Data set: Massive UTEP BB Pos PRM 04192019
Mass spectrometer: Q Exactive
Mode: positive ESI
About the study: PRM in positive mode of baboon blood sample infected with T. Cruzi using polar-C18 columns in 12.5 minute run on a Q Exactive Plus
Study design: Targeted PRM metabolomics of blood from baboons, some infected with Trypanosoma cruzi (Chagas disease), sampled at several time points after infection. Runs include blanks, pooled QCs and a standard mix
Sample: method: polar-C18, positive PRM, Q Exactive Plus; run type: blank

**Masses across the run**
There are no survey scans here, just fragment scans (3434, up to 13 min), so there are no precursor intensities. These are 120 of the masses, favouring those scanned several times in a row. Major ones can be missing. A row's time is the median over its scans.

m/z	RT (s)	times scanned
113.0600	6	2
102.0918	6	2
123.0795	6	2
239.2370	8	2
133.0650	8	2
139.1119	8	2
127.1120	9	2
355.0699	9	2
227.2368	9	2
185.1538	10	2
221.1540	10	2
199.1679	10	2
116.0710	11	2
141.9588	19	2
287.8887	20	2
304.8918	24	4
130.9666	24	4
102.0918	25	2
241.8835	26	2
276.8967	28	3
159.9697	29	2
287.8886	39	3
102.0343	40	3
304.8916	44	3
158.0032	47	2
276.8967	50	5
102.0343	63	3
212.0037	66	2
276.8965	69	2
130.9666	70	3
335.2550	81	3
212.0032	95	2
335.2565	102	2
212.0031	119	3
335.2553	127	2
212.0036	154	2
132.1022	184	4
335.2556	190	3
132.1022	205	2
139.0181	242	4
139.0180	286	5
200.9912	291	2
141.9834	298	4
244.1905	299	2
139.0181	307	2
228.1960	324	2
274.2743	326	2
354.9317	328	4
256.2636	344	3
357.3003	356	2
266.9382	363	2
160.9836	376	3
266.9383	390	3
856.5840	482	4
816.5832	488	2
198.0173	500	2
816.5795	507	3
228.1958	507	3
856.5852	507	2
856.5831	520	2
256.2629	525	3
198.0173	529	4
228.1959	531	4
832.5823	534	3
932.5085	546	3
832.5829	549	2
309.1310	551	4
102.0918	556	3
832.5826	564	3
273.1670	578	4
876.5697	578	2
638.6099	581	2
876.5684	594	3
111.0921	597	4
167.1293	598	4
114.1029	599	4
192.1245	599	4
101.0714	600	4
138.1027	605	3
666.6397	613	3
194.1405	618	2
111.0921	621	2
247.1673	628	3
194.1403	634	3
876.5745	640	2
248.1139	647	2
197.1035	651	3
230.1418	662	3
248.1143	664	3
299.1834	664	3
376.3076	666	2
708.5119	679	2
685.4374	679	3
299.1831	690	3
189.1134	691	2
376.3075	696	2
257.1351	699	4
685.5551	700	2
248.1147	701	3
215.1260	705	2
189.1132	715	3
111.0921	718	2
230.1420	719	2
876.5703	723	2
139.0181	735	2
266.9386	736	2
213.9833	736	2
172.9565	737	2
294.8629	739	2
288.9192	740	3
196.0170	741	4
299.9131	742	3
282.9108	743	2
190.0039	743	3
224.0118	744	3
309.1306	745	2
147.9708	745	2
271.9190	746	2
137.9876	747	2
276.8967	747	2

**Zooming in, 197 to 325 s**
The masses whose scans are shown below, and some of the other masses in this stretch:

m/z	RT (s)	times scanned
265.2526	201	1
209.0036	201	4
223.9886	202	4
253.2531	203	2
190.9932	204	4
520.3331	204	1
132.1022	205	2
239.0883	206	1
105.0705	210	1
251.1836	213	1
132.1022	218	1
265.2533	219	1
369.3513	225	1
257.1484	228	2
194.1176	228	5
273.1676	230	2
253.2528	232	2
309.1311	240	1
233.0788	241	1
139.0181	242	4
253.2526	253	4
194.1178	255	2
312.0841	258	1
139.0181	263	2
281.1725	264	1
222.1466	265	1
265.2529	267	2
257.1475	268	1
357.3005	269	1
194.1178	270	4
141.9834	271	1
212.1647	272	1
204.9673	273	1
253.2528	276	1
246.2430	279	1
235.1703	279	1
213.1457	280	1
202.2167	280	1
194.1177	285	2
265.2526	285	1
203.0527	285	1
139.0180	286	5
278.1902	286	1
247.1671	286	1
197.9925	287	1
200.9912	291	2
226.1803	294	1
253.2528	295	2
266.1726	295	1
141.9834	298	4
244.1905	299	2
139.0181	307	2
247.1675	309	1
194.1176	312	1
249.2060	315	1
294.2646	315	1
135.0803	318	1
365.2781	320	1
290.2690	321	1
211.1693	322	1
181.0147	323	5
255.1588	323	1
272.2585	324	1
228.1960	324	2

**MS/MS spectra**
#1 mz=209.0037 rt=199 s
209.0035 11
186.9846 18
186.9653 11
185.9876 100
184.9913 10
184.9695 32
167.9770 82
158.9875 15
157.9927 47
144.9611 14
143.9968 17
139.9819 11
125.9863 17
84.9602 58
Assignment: Likely inorganic or metal-containing ion.

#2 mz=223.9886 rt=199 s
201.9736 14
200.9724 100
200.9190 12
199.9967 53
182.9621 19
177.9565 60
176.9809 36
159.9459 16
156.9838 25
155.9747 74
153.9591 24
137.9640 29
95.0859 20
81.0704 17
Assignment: Likely inorganic or metal-containing ion.

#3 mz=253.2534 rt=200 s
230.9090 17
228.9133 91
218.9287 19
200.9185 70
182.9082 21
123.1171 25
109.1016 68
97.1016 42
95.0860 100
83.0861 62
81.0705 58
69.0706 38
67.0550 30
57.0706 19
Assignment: Ion C17H33O+, likely [M+H]+ of C17H32O; structure open.
Peak formulas, by exact mass:
- 123.1171 = C9H15+
- 109.1016 = C8H13+
- 97.1016 = C7H13+
- 95.0860 = C7H11+
- 83.0861 = C6H11+
- 81.0705 = C6H9+
- 69.0706 = C5H9+
- 67.0550 = C5H7+
- 57.0706 = C4H9+

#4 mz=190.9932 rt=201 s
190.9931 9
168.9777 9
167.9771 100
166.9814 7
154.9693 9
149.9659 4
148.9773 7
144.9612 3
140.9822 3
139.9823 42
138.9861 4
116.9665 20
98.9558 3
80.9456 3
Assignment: Likely inorganic or metal-containing ion.

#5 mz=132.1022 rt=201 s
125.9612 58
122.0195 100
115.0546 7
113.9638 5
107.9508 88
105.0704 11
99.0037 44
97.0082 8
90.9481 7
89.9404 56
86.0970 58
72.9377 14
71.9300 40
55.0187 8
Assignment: Ion formula C6H14NO2+; adduct and structure open. Much of the strong signal is not assigned to this ion.

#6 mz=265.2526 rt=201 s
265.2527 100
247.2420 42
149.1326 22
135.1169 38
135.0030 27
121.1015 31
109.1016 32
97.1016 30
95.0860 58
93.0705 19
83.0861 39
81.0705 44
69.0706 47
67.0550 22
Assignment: Ion formula C18H33O+; adduct and structure open. Class: Fatty Acyls.
Peak formulas, by exact mass:
- 265.2527 = C18H33O+ (precursor)
- 247.2420 = C18H31+ (loss of H2O)
- 149.1326 = C11H17+
- 135.1169 = C10H15+
- 121.1015 = C9H13+
- 109.1016 = C8H13+
- 97.1016 = C7H13+
- 95.0860 = C7H11+
- 93.0705 = C7H9+
- 83.0861 = C6H11+
- 81.0705 = C6H9+
- 69.0706 = C5H9+
- 67.0550 = C5H7+

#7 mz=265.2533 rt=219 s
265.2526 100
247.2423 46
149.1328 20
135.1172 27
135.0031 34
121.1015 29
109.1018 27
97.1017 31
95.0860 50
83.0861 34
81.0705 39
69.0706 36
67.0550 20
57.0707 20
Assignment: Ion formula C18H33O+; adduct and structure open. Class: Fatty Acyls.
Peak formulas, by exact mass:
- 265.2526 = C18H33O+ (precursor)
- 247.2423 = C18H31+ (loss of H2O)
- 149.1328 = C11H17+
- 135.1172 = C10H15+
- 121.1015 = C9H13+
- 109.1018 = C8H13+
- 97.1017 = C7H13+
- 95.0860 = C7H11+
- 83.0861 = C6H11+
- 81.0705 = C6H9+
- 69.0706 = C5H9+
- 67.0550 = C5H7+
- 57.0707 = C4H9+

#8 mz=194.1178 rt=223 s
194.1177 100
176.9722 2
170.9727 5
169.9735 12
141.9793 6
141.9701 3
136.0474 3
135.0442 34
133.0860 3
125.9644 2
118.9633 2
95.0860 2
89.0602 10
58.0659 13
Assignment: Ion C11H16NO2+, likely [M+H]+ of C11H15NO2; structure open.
Peak formulas, by exact mass:
- 194.1177 = C11H16NO2+ (precursor)
- 135.0442 = C8H7O2+ (loss of C3H9N)
- 95.0860 = C7H11+ (loss of C4H5NO2)
- 58.0659 = C3H8N+
Ranked candidates for C11H15NO2 [M+H]+:
- CNC(C)Cc1cccc(C(=O)O)c1 (in silico) 11%
- 4-[2-(methylamino)propyl]benzoic acid, CNC(C)Cc1ccc(C(=O)O)cc1 9%
- none of these 80%

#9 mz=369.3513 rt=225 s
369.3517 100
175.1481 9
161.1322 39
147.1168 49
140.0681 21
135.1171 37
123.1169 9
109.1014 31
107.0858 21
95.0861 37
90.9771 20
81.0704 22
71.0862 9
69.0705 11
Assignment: Ion formula C27H45+; adduct and structure open.
Peak formulas, by exact mass:
- 369.3517 = C27H45+ (precursor)
- 175.1481 = C13H19+
- 161.1322 = C12H17+
- 147.1168 = C11H15+
- 135.1171 = C10H15+
- 123.1169 = C9H15+
- 109.1014 = C8H13+
- 107.0858 = C8H11+
- 95.0861 = C7H11+
- 81.0704 = C6H9+
- 71.0862 = C5H11+
- 69.0705 = C5H9+

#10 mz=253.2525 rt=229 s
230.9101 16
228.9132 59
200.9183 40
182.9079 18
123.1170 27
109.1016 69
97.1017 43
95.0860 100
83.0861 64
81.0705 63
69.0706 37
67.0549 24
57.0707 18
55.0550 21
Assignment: Ion formula C17H33O+; adduct and structure open.
Peak formulas, by exact mass:
- 123.1170 = C9H15+
- 109.1016 = C8H13+
- 97.1017 = C7H13+
- 95.0860 = C7H11+
- 83.0861 = C6H11+
- 81.0705 = C6H9+
- 69.0706 = C5H9+
- 67.0549 = C5H7+
- 57.0707 = C4H9+
- 55.0550 = C4H7+

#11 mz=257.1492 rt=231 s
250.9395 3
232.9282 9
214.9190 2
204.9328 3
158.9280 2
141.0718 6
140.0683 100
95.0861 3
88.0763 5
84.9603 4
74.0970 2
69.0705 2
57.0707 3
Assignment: Ion formula C10H22N2NaO4+; adduct and structure open.
Peak formulas, by exact mass:
- 140.0683 = C5H11NNaO2+
- 88.0763 = C4H10NO+

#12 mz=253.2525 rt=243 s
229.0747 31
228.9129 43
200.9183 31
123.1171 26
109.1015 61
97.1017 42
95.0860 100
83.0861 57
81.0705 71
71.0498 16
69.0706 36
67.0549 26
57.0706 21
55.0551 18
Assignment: Ion formula C17H33O+; adduct and structure open.
Peak formulas, by exact mass:
- 123.1171 = C9H15+
- 109.1015 = C8H13+
- 97.1017 = C7H13+
- 95.0860 = C7H11+
- 83.0861 = C6H11+
- 81.0705 = C6H9+
- 71.0498 = C4H7O+
- 69.0706 = C5H9+
- 67.0549 = C5H7+
- 57.0706 = C4H9+
- 55.0551 = C4H7+

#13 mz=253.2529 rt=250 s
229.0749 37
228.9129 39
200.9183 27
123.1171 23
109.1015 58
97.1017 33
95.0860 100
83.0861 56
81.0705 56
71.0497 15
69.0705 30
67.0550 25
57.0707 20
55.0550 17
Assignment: Ion formula C17H33O+; adduct and structure open.
Peak formulas, by exact mass:
- 123.1171 = C9H15+
- 109.1015 = C8H13+
- 97.1017 = C7H13+
- 95.0860 = C7H11+
- 83.0861 = C6H11+
- 81.0705 = C6H9+
- 71.0497 = C4H7O+
- 69.0705 = C5H9+
- 67.0550 = C5H7+
- 57.0707 = C4H9+
- 55.0550 = C4H7+

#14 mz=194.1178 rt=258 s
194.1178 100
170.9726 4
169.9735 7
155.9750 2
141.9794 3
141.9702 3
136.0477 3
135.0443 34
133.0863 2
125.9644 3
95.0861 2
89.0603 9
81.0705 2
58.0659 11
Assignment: Ion C11H16NO2+, likely [M+H]+ of C11H15NO2; structure open.
Peak formulas, by exact mass:
- 194.1178 = C11H16NO2+ (precursor)
- 135.0443 = C8H7O2+ (loss of C3H9N)
- 95.0861 = C7H11+ (loss of C4H5NO2)
- 81.0705 = C6H9+
- 58.0659 = C3H8N+
Ranked candidates for C11H15NO2 [M+H]+:
- CNC(C)Cc1cccc(C(=O)O)c1 (in silico) 11%
- 1,3-Benzodioxolylbutanamine, CCC(N)Cc1ccc2c(c1)OCO2 6%
- none of these 83%

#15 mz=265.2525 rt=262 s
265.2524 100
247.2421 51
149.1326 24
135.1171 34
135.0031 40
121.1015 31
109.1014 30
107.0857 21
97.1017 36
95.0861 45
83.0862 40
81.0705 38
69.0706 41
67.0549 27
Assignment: Ion formula C18H33O+; adduct and structure open.
Peak formulas, by exact mass:
- 265.2524 = C18H33O+ (precursor)
- 247.2421 = C18H31+ (loss of H2O)
- 149.1326 = C11H17+
- 135.1171 = C10H15+
- 121.1015 = C9H13+
- 109.1014 = C8H13+
- 107.0857 = C8H11+
- 97.1017 = C7H13+
- 95.0861 = C7H11+
- 83.0862 = C6H11+
- 81.0705 = C6H9+
- 69.0706 = C5H9+
- 67.0549 = C5H7+

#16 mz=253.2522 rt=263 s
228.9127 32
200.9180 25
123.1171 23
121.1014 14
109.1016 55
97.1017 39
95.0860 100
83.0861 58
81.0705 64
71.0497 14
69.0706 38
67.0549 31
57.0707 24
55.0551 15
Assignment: Ion C17H33O+, likely [M+H]+ of C17H32O; structure open.
Peak formulas, by exact mass:
- 123.1171 = C9H15+
- 121.1014 = C9H13+
- 109.1016 = C8H13+
- 97.1017 = C7H13+
- 95.0860 = C7H11+
- 83.0861 = C6H11+
- 81.0705 = C6H9+
- 71.0497 = C4H7O+
- 69.0706 = C5H9+
- 67.0549 = C5H7+
- 57.0707 = C4H9+
- 55.0551 = C4H7+

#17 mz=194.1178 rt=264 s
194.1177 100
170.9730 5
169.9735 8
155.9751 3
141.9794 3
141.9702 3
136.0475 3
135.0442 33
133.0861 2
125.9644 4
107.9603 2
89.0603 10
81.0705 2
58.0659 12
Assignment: Ion C11H16NO2+, likely [M+H]+ of C11H15NO2; structure open.
Peak formulas, by exact mass:
- 194.1177 = C11H16NO2+ (precursor)
- 135.0442 = C8H7O2+ (loss of C3H9N)
- 81.0705 = C6H9+
- 58.0659 = C3H8N+
Ranked candidates for C11H15NO2 [M+H]+:
- CNC(C)Cc1cccc(C(=O)O)c1 (in silico) 11%
- 4-[2-(methylamino)propyl]benzoic acid, CNC(C)Cc1ccc(C(=O)O)cc1 9%
- 1,3-Benzodioxolylbutanamine, CCC(N)Cc1ccc2c(c1)OCO2 7%
- none of these 73%

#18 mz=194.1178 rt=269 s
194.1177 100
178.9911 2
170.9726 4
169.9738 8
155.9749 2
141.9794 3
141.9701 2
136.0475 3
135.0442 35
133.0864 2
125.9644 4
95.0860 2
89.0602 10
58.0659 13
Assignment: Ion formula C11H16NO2+; adduct and structure open.
Peak formulas, by exact mass:
- 194.1177 = C11H16NO2+ (precursor)
- 135.0442 = C8H7O2+ (loss of C3H9N)
- 95.0860 = C7H11+ (loss of C4H5NO2)
- 58.0659 = C3H8N+

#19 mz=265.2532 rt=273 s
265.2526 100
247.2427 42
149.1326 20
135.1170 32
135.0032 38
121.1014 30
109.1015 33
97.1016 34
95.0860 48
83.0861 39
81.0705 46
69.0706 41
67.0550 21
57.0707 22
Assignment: Ion formula C18H33O+; adduct and structure open. Class: Fatty Acyls. May be an in-source fragment.
Peak formulas, by exact mass:
- 265.2526 = C18H33O+ (precursor)
- 247.2427 = C18H31+ (loss of H2O)
- 149.1326 = C11H17+
- 135.1170 = C10H15+
- 121.1014 = C9H13+
- 109.1015 = C8H13+
- 97.1016 = C7H13+
- 95.0860 = C7H11+
- 83.0861 = C6H11+
- 81.0705 = C6H9+
- 69.0706 = C5H9+
- 67.0550 = C5H7+
- 57.0707 = C4H9+

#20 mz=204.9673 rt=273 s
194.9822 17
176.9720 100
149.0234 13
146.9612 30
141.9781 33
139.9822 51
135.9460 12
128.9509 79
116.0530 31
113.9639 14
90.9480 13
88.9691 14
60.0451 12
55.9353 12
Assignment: Likely inorganic or metal-containing ion.

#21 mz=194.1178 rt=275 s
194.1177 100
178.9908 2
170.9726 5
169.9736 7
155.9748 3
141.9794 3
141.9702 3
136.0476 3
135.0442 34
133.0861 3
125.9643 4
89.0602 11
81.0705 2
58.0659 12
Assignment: Ion formula C11H16NO2+; adduct and structure open.
Peak formulas, by exact mass:
- 194.1177 = C11H16NO2+ (precursor)
- 135.0442 = C8H7O2+ (loss of C3H9N)
- 81.0705 = C6H9+
- 58.0659 = C3H8N+

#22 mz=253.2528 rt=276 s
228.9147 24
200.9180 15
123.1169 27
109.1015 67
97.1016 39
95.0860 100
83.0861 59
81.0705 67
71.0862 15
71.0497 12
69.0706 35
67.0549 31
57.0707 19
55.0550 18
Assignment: Ion C17H33O+, likely [M+H]+ of C17H32O; structure open.
Peak formulas, by exact mass:
- 123.1169 = C9H15+
- 109.1015 = C8H13+
- 97.1016 = C7H13+
- 95.0860 = C7H11+
- 83.0861 = C6H11+
- 81.0705 = C6H9+
- 71.0862 = C5H11+
- 71.0497 = C4H7O+
- 69.0706 = C5H9+
- 67.0549 = C5H7+
- 57.0707 = C4H9+
- 55.0550 = C4H7+

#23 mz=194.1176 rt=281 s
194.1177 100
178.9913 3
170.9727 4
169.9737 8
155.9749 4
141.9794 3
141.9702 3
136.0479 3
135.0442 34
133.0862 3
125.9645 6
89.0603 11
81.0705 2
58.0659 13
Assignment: Ion formula C11H16NO2+; adduct and structure open.
Peak formulas, by exact mass:
- 194.1177 = C11H16NO2+ (precursor)
- 135.0442 = C8H7O2+ (loss of C3H9N)
- 81.0705 = C6H9+
- 58.0659 = C3H8N+

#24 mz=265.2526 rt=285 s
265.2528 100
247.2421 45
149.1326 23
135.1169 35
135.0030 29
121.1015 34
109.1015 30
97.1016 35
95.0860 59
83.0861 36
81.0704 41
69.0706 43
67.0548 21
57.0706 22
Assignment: Ion formula C18H33O+; adduct and structure open. Class: Fatty Acyls.
Peak formulas, by exact mass:
- 265.2528 = C18H33O+ (precursor)
- 247.2421 = C18H31+ (loss of H2O)
- 149.1326 = C11H17+
- 135.1169 = C10H15+
- 121.1015 = C9H13+
- 109.1015 = C8H13+
- 97.1016 = C7H13+
- 95.0860 = C7H11+
- 83.0861 = C6H11+
- 81.0704 = C6H9+
- 69.0706 = C5H9+
- 67.0548 = C5H7+
- 57.0706 = C4H9+

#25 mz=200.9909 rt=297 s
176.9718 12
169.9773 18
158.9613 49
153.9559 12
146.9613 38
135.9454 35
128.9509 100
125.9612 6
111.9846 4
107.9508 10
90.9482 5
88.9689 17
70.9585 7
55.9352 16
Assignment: Likely inorganic or metal-containing ion.

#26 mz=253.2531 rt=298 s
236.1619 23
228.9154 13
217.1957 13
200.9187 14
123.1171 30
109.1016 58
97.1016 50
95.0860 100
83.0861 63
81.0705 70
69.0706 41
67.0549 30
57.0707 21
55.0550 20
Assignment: Ion C17H33O+, likely [M+H]+ of C17H32O; structure open.
Peak formulas, by exact mass:
- 123.1171 = C9H15+
- 109.1016 = C8H13+
- 97.1016 = C7H13+
- 95.0860 = C7H11+
- 83.0861 = C6H11+
- 81.0705 = C6H9+
- 69.0706 = C5H9+
- 67.0549 = C5H7+
- 57.0707 = C4H9+
- 55.0550 = C4H7+

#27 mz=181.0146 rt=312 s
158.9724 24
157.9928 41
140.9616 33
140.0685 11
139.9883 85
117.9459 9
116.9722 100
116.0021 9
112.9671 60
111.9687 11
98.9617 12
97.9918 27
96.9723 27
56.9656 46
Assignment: Likely inorganic or metal-containing ion.

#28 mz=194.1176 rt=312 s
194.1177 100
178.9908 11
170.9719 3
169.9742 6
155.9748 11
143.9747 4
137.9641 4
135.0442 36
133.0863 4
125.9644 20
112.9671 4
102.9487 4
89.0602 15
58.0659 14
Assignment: Ion formula C11H16NO2+; adduct and structure open.

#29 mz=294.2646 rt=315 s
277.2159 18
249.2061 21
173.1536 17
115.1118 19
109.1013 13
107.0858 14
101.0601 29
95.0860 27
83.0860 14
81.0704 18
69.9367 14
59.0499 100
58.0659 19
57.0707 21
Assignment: Low-mass fragments fit 83.0860 C6H11+, 81.0704 C6H9+, 59.0499 C3H7O+, 58.0659 C3H8N+, 57.0707 C4H9+.

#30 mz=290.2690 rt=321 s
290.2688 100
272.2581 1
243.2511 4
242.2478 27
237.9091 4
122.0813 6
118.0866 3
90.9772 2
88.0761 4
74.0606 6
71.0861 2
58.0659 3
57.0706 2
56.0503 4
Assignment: Ion C16H36NO3+, likely [M+H]+ of C16H35NO3; structure open. Class: Organonitrogen compounds.
Peak formulas, by exact mass:
- 290.2688 = C16H36NO3+ (precursor)
- 272.2581 = C16H34NO2+ (loss of H2O)
- 242.2478 = C15H32NO+ (loss of CH4O2)
- 122.0813 = C4H12NO3+
- 118.0866 = C5H12NO2+
- 88.0761 = C4H10NO+
- 74.0606 = C3H8NO+
- 71.0861 = C5H11+
- 58.0659 = C3H8N+
- 57.0706 = C4H9+
- 56.0503 = C3H6N+
Ranked candidates for C16H35NO3 [M+H]+:
- N,N-bis(2-hydroxyethyl)dodecan-1-amine oxide, CCCCCCCCCCCC[N+]([O-])(CCO)CCO 49%
- none of these 51%

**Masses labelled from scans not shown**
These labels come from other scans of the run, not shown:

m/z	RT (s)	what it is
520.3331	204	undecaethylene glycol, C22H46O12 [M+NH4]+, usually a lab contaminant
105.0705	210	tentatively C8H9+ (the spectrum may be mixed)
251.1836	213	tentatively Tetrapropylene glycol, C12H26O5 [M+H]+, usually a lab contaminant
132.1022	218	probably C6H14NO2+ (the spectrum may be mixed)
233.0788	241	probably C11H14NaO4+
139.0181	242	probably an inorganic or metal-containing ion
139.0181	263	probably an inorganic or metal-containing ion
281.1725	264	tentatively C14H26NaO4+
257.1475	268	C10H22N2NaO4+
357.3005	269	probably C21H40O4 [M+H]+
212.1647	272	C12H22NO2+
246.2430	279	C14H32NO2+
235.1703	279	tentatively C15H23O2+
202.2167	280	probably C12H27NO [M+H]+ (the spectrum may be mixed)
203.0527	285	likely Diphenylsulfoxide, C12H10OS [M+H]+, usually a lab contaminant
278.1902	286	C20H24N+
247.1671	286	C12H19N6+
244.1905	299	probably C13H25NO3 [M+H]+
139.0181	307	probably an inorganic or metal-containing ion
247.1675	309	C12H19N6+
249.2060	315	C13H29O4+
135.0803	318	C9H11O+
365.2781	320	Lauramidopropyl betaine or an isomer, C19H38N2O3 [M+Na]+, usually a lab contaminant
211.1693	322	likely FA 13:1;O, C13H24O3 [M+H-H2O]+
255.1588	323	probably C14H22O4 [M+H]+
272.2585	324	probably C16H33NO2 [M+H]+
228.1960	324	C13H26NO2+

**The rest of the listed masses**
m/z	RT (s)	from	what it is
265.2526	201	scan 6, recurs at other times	C18H33O+ (perhaps background, or a peak's tail)
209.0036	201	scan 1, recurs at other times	probably an inorganic or metal-containing ion (perhaps background, or a peak's tail)
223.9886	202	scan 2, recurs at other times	probably an inorganic or metal-containing ion (perhaps background, or a peak's tail)
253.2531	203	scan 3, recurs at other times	probably C17H32O [M+H]+ (perhaps background, or a peak's tail)
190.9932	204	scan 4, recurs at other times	probably an inorganic or metal-containing ion (perhaps background, or a peak's tail)
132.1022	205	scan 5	probably C6H14NO2+ (the spectrum may be mixed)
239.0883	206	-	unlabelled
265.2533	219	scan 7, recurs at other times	C18H33O+ (perhaps background, or a peak's tail)
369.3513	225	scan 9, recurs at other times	C27H45+ (perhaps background, or a peak's tail)
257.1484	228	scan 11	C10H22N2NaO4+
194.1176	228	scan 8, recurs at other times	probably C11H15NO2 [M+H]+ (perhaps background, or a peak's tail)
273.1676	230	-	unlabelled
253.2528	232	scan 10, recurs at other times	C17H33O+ (perhaps background, or a peak's tail)
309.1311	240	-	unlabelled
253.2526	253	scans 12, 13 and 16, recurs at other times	probably C17H32O [M+H]+ (perhaps background, or a peak's tail)
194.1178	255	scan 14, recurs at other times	probably C11H15NO2 [M+H]+ (perhaps background, or a peak's tail)
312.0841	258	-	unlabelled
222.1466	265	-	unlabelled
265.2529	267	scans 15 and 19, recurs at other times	C18H33O+ (perhaps background, or a peak's tail)
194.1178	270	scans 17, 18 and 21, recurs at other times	probably C11H15NO2 [M+H]+ (perhaps background, or a peak's tail)
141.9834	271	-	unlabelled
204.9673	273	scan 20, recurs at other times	probably an inorganic or metal-containing ion (perhaps background, or a peak's tail)
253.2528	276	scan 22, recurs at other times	probably C17H32O [M+H]+ (perhaps background, or a peak's tail)
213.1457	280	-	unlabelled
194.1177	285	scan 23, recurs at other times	C11H16NO2+ (perhaps background, or a peak's tail)
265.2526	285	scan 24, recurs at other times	C18H33O+ (perhaps background, or a peak's tail)
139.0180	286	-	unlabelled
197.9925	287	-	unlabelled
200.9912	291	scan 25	probably an inorganic or metal-containing ion
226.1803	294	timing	probably [M+H-H2O]+ of the molecule that gives 244.1905 (C13H25NO3)
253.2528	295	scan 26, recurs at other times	probably C17H32O [M+H]+ (perhaps background, or a peak's tail)
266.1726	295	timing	probably [M+Na]+ of the molecule that gives 244.1905 (C13H25NO3)
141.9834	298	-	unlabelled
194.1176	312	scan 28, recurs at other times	probably C11H16NO2+ (perhaps background, or a peak's tail)
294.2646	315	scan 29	unlabelled
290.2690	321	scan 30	probably C16H35NO3 [M+H]+
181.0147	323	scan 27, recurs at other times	probably an inorganic or metal-containing ion (perhaps background, or a peak's tail)

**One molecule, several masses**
- At 299 s, 3 masses probably come from one molecule, C13H25NO3: 244.1905 [M+H]+, 266.1726 [M+Na]+ and 226.1803 [M+H-H2O]+.